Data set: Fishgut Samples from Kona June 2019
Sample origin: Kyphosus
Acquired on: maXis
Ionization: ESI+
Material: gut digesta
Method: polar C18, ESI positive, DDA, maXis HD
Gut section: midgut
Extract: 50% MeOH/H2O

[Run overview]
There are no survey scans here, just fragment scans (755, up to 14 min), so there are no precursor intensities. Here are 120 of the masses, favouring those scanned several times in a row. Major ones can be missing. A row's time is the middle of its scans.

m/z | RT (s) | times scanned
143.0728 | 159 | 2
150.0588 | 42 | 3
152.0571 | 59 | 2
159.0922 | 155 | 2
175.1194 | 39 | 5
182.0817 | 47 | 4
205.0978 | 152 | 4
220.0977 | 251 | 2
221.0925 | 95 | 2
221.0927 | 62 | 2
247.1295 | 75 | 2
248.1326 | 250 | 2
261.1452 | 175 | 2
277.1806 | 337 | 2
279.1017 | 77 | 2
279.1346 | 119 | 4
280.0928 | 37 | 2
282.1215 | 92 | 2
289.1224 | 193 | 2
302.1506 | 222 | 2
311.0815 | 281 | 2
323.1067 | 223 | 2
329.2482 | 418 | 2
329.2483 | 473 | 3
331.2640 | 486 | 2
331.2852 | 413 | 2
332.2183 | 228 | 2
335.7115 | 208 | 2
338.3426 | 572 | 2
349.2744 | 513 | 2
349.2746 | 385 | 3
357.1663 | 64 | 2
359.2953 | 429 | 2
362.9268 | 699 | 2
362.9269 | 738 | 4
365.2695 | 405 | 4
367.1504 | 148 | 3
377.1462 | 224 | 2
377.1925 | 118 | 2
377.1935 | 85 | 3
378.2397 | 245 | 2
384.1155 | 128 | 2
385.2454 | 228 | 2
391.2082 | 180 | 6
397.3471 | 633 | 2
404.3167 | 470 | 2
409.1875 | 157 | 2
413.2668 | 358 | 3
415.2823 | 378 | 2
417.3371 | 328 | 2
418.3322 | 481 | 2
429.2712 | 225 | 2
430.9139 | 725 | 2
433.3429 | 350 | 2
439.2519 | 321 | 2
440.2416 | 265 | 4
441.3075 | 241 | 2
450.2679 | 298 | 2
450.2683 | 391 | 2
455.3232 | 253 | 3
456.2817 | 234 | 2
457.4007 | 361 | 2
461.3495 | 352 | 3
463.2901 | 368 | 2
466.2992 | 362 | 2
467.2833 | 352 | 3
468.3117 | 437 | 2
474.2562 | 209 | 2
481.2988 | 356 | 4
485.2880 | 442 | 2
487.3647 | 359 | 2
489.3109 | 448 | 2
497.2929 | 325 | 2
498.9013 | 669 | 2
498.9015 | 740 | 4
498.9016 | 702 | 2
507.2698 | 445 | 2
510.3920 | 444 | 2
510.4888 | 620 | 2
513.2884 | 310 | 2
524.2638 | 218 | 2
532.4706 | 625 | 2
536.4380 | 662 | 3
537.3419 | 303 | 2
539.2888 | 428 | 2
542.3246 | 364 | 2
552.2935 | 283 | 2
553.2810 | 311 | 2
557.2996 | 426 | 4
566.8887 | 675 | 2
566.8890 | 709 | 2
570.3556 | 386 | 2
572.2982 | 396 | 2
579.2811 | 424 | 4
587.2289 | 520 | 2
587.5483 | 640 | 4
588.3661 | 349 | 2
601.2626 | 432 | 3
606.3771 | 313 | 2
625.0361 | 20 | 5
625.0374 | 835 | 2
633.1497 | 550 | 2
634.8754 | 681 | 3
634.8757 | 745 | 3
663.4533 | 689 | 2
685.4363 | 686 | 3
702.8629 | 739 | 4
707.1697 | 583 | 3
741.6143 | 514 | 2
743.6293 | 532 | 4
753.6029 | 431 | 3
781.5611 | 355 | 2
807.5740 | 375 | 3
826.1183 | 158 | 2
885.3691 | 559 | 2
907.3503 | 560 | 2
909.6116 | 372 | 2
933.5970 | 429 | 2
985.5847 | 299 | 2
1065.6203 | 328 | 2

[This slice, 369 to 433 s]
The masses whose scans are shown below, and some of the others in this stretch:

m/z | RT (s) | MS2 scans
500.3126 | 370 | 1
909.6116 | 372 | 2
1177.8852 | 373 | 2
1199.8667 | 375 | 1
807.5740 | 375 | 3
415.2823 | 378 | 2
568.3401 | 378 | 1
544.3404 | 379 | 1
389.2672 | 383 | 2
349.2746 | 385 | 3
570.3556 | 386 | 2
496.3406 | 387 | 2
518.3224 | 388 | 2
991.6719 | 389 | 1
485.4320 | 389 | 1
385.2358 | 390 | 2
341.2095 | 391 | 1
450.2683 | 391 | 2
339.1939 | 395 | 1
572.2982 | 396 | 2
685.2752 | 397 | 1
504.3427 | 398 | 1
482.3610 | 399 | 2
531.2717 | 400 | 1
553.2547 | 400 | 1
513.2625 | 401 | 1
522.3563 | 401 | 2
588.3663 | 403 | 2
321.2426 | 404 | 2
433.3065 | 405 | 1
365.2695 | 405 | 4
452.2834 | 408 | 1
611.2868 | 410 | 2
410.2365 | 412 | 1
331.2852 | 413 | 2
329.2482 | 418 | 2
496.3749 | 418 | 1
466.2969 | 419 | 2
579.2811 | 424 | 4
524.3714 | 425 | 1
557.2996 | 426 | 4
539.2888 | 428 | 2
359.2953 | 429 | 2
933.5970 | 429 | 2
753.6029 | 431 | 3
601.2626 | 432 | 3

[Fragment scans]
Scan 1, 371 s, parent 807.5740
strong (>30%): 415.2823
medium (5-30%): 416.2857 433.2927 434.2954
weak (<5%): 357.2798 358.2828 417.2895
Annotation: The ion is C48H80NaO8+.
Annotated peaks: 433.2927 C24H42NaO5+ | 415.2823 C24H40NaO4+

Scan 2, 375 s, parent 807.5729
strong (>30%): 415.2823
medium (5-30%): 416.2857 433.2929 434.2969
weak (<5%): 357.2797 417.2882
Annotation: The ion is C48H80NaO8+. Likely class: Steroids and steroid derivatives.
Annotated peaks: 433.2929 C24H42NaO5+ | 415.2823 C24H40NaO4+

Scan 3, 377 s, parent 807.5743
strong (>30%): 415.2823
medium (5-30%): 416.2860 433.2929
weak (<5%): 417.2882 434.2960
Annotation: The ion is C48H80NaO8+. Likely class: Steroids and steroid derivatives.
Annotated peaks: 433.2929 C24H42NaO5+ | 415.2823 C24H40NaO4+

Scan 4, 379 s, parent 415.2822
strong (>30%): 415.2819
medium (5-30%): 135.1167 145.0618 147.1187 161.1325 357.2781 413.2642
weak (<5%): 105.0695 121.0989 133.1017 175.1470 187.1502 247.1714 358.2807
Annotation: The ion is C24H40NaO4+. Possibly formed in the source.
Annotated peaks: 415.2819 C24H40NaO4+ precursor | 161.1325 C12H17+ | 145.0618 C8H10NaO+ | 135.1167 C10H15+ | 133.1017 C10H13+ | 105.0695 C8H9+

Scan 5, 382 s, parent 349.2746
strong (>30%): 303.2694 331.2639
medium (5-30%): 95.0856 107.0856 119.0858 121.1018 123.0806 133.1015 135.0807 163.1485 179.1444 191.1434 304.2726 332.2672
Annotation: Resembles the [M+H]+ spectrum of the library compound (CC1=C(CCC(C)CC(=O)O)C2(C)CCCC(C)(C)C2C(=O)C1, m/z 321.2424); the precursor differs by +C2H4. Formula C22H36O3, [M+H]+. The link is tentative.
Annotated peaks: 331.2639 C22H35O2+ (loss of H2O) | 303.2694 C21H35O+ (loss of CH2O2) | 191.1434 C13H19O+ (loss of C9H18O2) | 179.1444 C12H19O+ (loss of C10H18O2) | 163.1485 C12H19+ (loss of C10H18O3) | 135.0807 C9H11O+ | 133.1015 C10H13+ | 123.0806 C8H11O+ | 121.1018 C9H13+ | 119.0858 C9H11+ | 107.0856 C8H11+ | 95.0856 C7H11+

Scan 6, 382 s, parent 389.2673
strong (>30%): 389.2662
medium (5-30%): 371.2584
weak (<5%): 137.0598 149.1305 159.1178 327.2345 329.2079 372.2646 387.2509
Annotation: Likely formula C22H38O4 ([M+Na]+, ion C22H38NaO4+).
Annotated peaks: 389.2662 C22H38NaO4+ precursor | 371.2584 C22H36NaO3+ (loss of H2O) | 329.2079 C19H30NaO3+ (loss of C3H8O) | 159.1178 C12H15+ | 137.0598 C8H9O2+

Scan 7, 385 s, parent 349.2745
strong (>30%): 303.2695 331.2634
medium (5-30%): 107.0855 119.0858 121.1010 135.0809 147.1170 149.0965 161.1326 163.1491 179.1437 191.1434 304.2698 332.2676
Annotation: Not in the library, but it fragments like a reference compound (CC1=C(CCC(C)CC(=O)O)C2(C)CCCC(C)(C)C2C(=O)C1) offset by +28.0313 = +C2H4. Formula C22H36O3, [M+H]+. Treat the relationship as a lead only.
Annotated peaks: 331.2634 C22H35O2+ (loss of H2O) | 303.2695 C21H35O+ (loss of CH2O2) | 191.1434 C13H19O+ (loss of C9H18O2) | 179.1437 C12H19O+ (loss of C10H18O2) | 163.1491 C12H19+ (loss of C10H18O3) | 161.1326 C12H17+ (loss of C10H20O3) | 149.0965 C10H13O+ | 147.1170 C11H15+ | 135.0809 C9H11O+ | 121.1010 C9H13+ | 119.0858 C9H11+ | 107.0855 C8H11+

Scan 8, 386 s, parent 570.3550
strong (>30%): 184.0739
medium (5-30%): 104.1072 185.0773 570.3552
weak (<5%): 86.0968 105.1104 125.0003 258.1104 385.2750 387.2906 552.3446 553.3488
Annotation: lysophosphatidylcholine; LPC 22:5; C30H52NO7P; [M+H]+.
Annotated peaks: 570.3552 C30H53NO7P+ precursor | 184.0739 C5H15NO4P+ | 125.0003 C2H6O4P+ | 104.1072 C5H14NO+

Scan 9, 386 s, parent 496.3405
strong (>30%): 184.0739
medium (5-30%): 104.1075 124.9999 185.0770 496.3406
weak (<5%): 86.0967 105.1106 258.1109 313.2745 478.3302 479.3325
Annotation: [M+H]+ of LPC 16:0, C24H50NO7P (rule-based lipid annotation).
Annotated peaks: 496.3406 C24H51NO7P+ precursor | 313.2745 C19H37O3+ (loss of C5H14NO4P) | 184.0739 C5H15NO4P+ | 124.9999 C2H6O4P+ | 104.1075 C5H14NO+ | 86.0967 C5H12N+

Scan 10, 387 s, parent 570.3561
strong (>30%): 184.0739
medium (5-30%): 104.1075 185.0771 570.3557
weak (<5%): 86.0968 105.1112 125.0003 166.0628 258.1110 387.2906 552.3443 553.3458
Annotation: [M+H]+ of LPC 22:5, C30H52NO7P (rule-based lipid annotation). The chain is known only by its carbons and double bonds.
Annotated peaks: 570.3557 C30H53NO7P+ precursor | 184.0739 C5H15NO4P+ | 125.0003 C2H6O4P+ | 104.1075 C5H14NO+

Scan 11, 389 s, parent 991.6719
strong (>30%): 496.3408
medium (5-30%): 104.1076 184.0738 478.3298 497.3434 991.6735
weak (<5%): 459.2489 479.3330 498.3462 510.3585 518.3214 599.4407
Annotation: Elutes with scan 9, and the two masses fit one molecule, C24H50NO7P, as [M+H]+ there and [2M+H]+ here. The ion is then C48H101N2O14P2+.
Annotated peaks: 991.6735 C48H101N2O14P2+ precursor | 496.3408 C24H51NO7P+ | 478.3298 C24H49NO6P+ | 184.0738 C5H15NO4P+ | 104.1076 C5H14NO+

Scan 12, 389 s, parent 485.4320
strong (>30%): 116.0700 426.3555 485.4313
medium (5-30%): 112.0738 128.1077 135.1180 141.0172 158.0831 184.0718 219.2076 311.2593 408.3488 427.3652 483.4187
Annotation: By mass alone: 135.1180 C10H15+, 128.1077 C7H14NO+.

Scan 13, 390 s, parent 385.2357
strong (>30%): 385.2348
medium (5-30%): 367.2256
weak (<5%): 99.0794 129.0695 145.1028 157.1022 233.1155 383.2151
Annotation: The ion is C22H34NaO4+.
Annotated peaks: 385.2348 C22H34NaO4+ precursor | 367.2256 C22H32NaO3+ (loss of H2O) | 233.1155 C12H18NaO3+ (loss of C10H16O) | 157.1022 C12H13+ | 129.0695 C10H9+

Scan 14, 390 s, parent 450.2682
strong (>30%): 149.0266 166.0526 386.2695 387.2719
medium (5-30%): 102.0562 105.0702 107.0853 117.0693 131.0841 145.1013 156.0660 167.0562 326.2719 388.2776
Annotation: Likely formula C25H39NO4S ([M+H]+, ion C25H40NO4S+).

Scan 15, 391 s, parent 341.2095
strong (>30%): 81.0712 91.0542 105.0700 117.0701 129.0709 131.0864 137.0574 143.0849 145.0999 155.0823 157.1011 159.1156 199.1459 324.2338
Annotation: The ion is C20H30NaO3+.
Annotated peaks: 157.1011 C12H13+ (loss of C8H17NaO3) | 137.0574 C6H10NaO2+ | 131.0864 C10H11+ | 129.0709 C10H9+ | 117.0701 C9H9+ | 105.0700 C8H9+ | 91.0542 C7H7+

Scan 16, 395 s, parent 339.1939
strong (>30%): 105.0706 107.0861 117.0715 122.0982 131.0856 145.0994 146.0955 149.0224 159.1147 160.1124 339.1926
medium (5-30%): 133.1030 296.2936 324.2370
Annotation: Best ion formula, uncertain: C20H28NaO3+.

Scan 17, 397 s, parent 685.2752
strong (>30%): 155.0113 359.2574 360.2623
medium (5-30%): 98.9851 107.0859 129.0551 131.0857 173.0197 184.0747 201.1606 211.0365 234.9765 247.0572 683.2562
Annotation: By mass alone: 131.0857 C10H11+, 129.0551 C6H9O3+, 107.0859 C8H11+.

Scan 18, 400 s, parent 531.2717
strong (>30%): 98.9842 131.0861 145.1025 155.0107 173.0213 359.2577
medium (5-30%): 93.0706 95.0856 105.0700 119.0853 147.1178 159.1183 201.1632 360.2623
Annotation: A weak lead: LPG 20:5, C26H43O9P, [M+H]+.
Annotated peaks: 359.2577 C23H35O3+ (loss of C3H9O6P) | 173.0213 C3H10O6P+ | 159.1183 C12H15+ | 155.0107 C3H8O5P+ | 147.1178 C11H15+ | 145.1025 C11H13+ | 131.0861 C10H11+ | 119.0853 C9H11+ | 105.0700 C8H9+ | 98.9842 H4O4P+ | 95.0856 C7H11+ | 93.0706 C7H9+

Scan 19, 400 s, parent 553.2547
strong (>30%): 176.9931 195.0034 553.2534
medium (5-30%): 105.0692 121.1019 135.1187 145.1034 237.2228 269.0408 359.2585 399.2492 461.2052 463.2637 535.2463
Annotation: Appears at about the same time as scan 18, and the two masses fit one molecule, C26H43O9P, as [M+H]+ there and [M+Na]+ here. Probably LPG 20:5, C26H43O9P, as [M+Na]+.
Annotated peaks: 553.2534 C26H43NaO9P+ precursor | 535.2463 C26H41NaO8P+ (loss of H2O) | 269.0408 C6H15NaO8P+ | 237.2228 C16H29O+ | 195.0034 C3H9NaO6P+ | 176.9931 C3H7NaO5P+ | 121.1019 C9H13+ | 105.0692 C8H9+

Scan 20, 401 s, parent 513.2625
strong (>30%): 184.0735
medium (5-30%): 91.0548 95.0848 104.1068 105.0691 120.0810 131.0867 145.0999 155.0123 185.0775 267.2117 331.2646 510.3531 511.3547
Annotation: By mass alone: 131.0867 C10H11+, 120.0810 C8H10N+, 104.1068 C5H14NO+, 91.0548 C7H7+.

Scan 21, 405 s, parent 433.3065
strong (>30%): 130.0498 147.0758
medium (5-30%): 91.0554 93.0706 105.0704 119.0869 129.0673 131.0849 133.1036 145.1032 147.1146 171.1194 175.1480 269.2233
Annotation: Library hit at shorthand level: FA 20:4 amide of glutamine | C25H40N2O4 | [M+H]+. The chain is known only by its carbons and double bonds.
Annotated peaks: 269.2233 C15H29N2O2+ (loss of C10H12O2) | 175.1480 C13H19+ | 130.0498 C5H8NO3+ | 105.0704 C8H9+ | 93.0706 C7H9+ | 91.0554 C7H7+

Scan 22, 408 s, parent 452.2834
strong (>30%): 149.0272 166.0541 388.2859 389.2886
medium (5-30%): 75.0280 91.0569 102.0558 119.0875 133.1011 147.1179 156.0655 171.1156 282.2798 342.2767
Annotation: Likely formula C25H41NO4S ([M+H]+, ion C25H42NO4S+).
Annotated peaks: 388.2859 C24H38NO3+ (loss of CH4OS) | 282.2798 C18H36NO+ (loss of C7H6O3S) | 166.0541 C5H12NO3S+ | 156.0655 C7H10NO3+ | 149.0272 C5H9O3S+ | 147.1179 C11H15+ | 133.1011 C10H13+ | 102.0558 C4H8NO2+ | 91.0569 C4H11S+

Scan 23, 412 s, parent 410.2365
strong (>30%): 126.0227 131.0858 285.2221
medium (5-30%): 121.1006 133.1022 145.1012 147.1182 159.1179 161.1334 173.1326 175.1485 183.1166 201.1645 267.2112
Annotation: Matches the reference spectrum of FA 20:5 amide of taurine: C22H35NO4S, ion [M+H]+. The chain is known only by its carbons and double bonds.
Annotated peaks: 285.2221 C20H29O+ (loss of C2H7NO3S) | 267.2112 C20H27+ | 201.1645 C15H21+ | 183.1166 C14H15+ | 175.1485 C13H19+ | 173.1326 C13H17+ | 161.1334 C12H17+ | 159.1179 C12H15+ | 147.1182 C11H15+ | 145.1012 C11H13+ | 133.1022 C10H13+ | 131.0858 C10H11+ | 126.0227 C2H8NO3S+ | 121.1006 C9H13+

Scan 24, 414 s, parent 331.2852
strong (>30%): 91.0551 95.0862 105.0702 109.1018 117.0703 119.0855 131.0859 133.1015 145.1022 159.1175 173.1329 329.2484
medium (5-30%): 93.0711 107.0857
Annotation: Probably MG 16:0, C19H38O4, as [M+H]+. This scan alone may not settle the call.
Annotated peaks: 173.1329 C13H17+ | 159.1175 C12H15+ | 145.1022 C11H13+ | 133.1015 C10H13+ | 131.0859 C10H11+ | 119.0855 C9H11+ | 117.0703 C9H9+ | 109.1018 C8H13+ | 107.0857 C8H11+ | 105.0702 C8H9+ | 95.0862 C7H11+ | 91.0551 C7H7+

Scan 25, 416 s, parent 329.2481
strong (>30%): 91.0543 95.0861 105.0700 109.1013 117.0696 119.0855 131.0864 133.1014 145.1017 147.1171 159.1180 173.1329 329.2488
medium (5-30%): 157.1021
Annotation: The ion is C22H33O2+.
Annotated peaks: 329.2488 C22H33O2+ precursor | 173.1329 C13H17+ (loss of C9H16O2) | 159.1180 C12H15+ (loss of C10H18O2) | 157.1021 C12H13+ (loss of C10H20O2) | 147.1171 C11H15+ (loss of C11H18O2) | 145.1017 C11H13+ (loss of C11H20O2) | 133.1014 C10H13+ (loss of C12H20O2) | 131.0864 C10H11+ (loss of C12H22O2) | 119.0855 C9H11+ | 117.0696 C9H9+ | 109.1013 C8H13+ | 105.0700 C8H9+ | 95.0861 C7H11+ | 91.0543 C7H7+

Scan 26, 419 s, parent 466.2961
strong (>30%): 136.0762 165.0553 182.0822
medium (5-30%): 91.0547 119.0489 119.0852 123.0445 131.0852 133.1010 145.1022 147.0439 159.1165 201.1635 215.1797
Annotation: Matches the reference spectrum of FA 20:5 amide of tyrosine: C29H39NO4, ion [M+H]+.
Annotated peaks: 201.1635 C15H21+ | 182.0822 C9H12NO3+ | 165.0553 C9H9O3+ | 159.1165 C12H15+ | 147.0439 C9H7O2+ | 145.1022 C11H13+ | 136.0762 C8H10NO+ | 133.1010 C10H13+ | 131.0852 C10H11+ | 123.0445 C7H7O2+ | 119.0852 C9H11+ | 119.0489 C8H7O+ | 91.0547 C7H7+

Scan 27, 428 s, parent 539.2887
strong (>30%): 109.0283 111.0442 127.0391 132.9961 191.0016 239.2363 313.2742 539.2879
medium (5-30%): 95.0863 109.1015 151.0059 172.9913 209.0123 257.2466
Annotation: The ion is C25H47O10S+. This ion alone may not settle the call.
Annotated peaks: 539.2879 C25H47O10S+ precursor | 313.2742 C19H37O3+ | 209.0123 C6H9O6S+ | 191.0016 C6H7O5S+ | 172.9913 C6H5O4S+ | 151.0059 C4H7O4S+ | 132.9961 C4H5O3S+ | 127.0391 C6H7O3+ | 111.0442 C6H7O2+ | 109.1015 C8H13+ | 109.0283 C6H5O2+ | 95.0863 C7H11+

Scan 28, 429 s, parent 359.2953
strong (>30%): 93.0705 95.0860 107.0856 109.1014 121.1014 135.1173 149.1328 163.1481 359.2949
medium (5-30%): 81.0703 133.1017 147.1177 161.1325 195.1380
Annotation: The ion is C24H39O2+.
Annotated peaks: 359.2949 C24H39O2+ precursor | 195.1380 C12H19O2+ (loss of C12H20) | 163.1481 C12H19+ (loss of C12H20O2) | 161.1325 C12H17+ (loss of C12H22O2) | 149.1328 C11H17+ | 147.1177 C11H15+ | 135.1173 C10H15+ | 133.1017 C10H13+ | 121.1014 C9H13+ | 109.1014 C8H13+ | 107.0856 C8H11+ | 95.0860 C7H11+ | 93.0705 C7H9+ | 81.0703 C6H9+

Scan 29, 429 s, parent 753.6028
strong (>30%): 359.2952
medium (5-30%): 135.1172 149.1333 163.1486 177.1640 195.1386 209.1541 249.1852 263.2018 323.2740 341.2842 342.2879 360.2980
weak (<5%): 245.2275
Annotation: The ion is C48H81O6+.
Annotated peaks: 359.2952 C24H39O2+ | 341.2842 C24H37O+ | 323.2740 C24H35+ | 263.2018 C17H27O2+ | 249.1852 C16H25O2+ | 245.2275 C18H29+ | 209.1541 C13H21O2+ | 195.1386 C12H19O2+ | 177.1640 C13H21+ | 163.1486 C12H19+ | 149.1333 C11H17+ | 135.1172 C10H15+

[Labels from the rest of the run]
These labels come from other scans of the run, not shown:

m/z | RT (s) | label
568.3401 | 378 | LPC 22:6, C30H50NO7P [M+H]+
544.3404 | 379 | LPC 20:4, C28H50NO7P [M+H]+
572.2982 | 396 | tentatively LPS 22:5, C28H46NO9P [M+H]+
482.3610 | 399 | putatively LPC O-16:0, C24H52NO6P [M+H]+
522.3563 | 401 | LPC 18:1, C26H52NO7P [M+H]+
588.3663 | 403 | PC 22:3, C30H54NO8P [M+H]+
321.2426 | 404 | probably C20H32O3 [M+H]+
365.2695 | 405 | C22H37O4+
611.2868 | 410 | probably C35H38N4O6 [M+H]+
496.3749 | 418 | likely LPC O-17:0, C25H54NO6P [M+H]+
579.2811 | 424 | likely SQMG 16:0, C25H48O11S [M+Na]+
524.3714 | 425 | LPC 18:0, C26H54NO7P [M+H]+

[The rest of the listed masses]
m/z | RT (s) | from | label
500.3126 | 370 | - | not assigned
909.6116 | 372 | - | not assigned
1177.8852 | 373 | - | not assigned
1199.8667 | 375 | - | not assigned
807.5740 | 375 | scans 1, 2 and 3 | C48H80NaO8+
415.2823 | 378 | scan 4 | C24H40NaO4+
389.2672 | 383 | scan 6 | probably C22H38O4 [M+Na]+
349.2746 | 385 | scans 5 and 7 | probably C22H36O3 [M+H]+
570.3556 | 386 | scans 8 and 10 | LPC 22:5, C30H52NO7P [M+H]+
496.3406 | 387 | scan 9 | LPC 16:0, C24H50NO7P [M+H]+
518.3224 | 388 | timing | probably [M+Na]+ of the molecule that gives 496.3406 (LPC 16:0)
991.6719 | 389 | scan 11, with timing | probably [2M+H]+ of the molecule that gives 496.3406 (LPC 16:0)
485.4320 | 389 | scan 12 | not assigned
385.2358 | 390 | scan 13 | C22H34NaO4+
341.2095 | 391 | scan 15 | C20H30NaO3+
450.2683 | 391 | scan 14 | probably C25H39NO4S [M+H]+
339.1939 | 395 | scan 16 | tentatively C20H28NaO3+
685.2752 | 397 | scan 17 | not assigned
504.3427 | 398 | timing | probably [M+Na]+ of the molecule that gives 482.3610 (putatively LPC O-16:0)
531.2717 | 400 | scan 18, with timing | probably [M+H]+ of the molecule that gives 553.2547 (likely LPG 20:5)
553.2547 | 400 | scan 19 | likely LPG 20:5, C26H43O9P [M+Na]+
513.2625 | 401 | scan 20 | not assigned
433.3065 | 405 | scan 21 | putatively FA 20:4 amide of glutamine, C25H40N2O4 [M+H]+
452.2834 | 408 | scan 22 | probably C25H41NO4S [M+H]+
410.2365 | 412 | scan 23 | putatively FA 20:5 amide of taurine, C22H35NO4S [M+H]+
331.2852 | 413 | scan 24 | likely MG 16:0, C19H38O4 [M+H]+
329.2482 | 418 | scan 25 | C22H33O2+
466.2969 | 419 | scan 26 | putatively FA 20:5 amide of tyrosine, C29H39NO4 [M+H]+
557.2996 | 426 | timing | probably [M+H]+ of the molecule that gives 579.2811 (likely SQMG 16:0)
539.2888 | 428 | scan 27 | probably C25H47O10S+
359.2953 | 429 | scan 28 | C24H39O2+
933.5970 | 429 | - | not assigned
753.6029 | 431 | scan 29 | C48H81O6+
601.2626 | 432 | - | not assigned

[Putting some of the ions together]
- At 387 s, 3 masses probably come from one molecule, LPC 16:0 (C24H50NO7P): 496.3406 [M+H]+, 518.3224 [M+Na]+ and 991.6719 [2M+H]+.
- At 399 s, 2 masses probably come from one molecule, putatively LPC O-16:0 (C24H52NO6P): 482.3610 [M+H]+ and 504.3427 [M+Na]+.
- At 400 s, 2 masses probably come from one molecule, likely LPG 20:5 (C26H43O9P): 553.2547 [M+Na]+ and 531.2717 [M+H]+.
- At 424 s, 2 masses probably come from one molecule, likely SQMG 16:0 (C25H48O11S): 579.2811 [M+Na]+ and 557.2996 [M+H]+.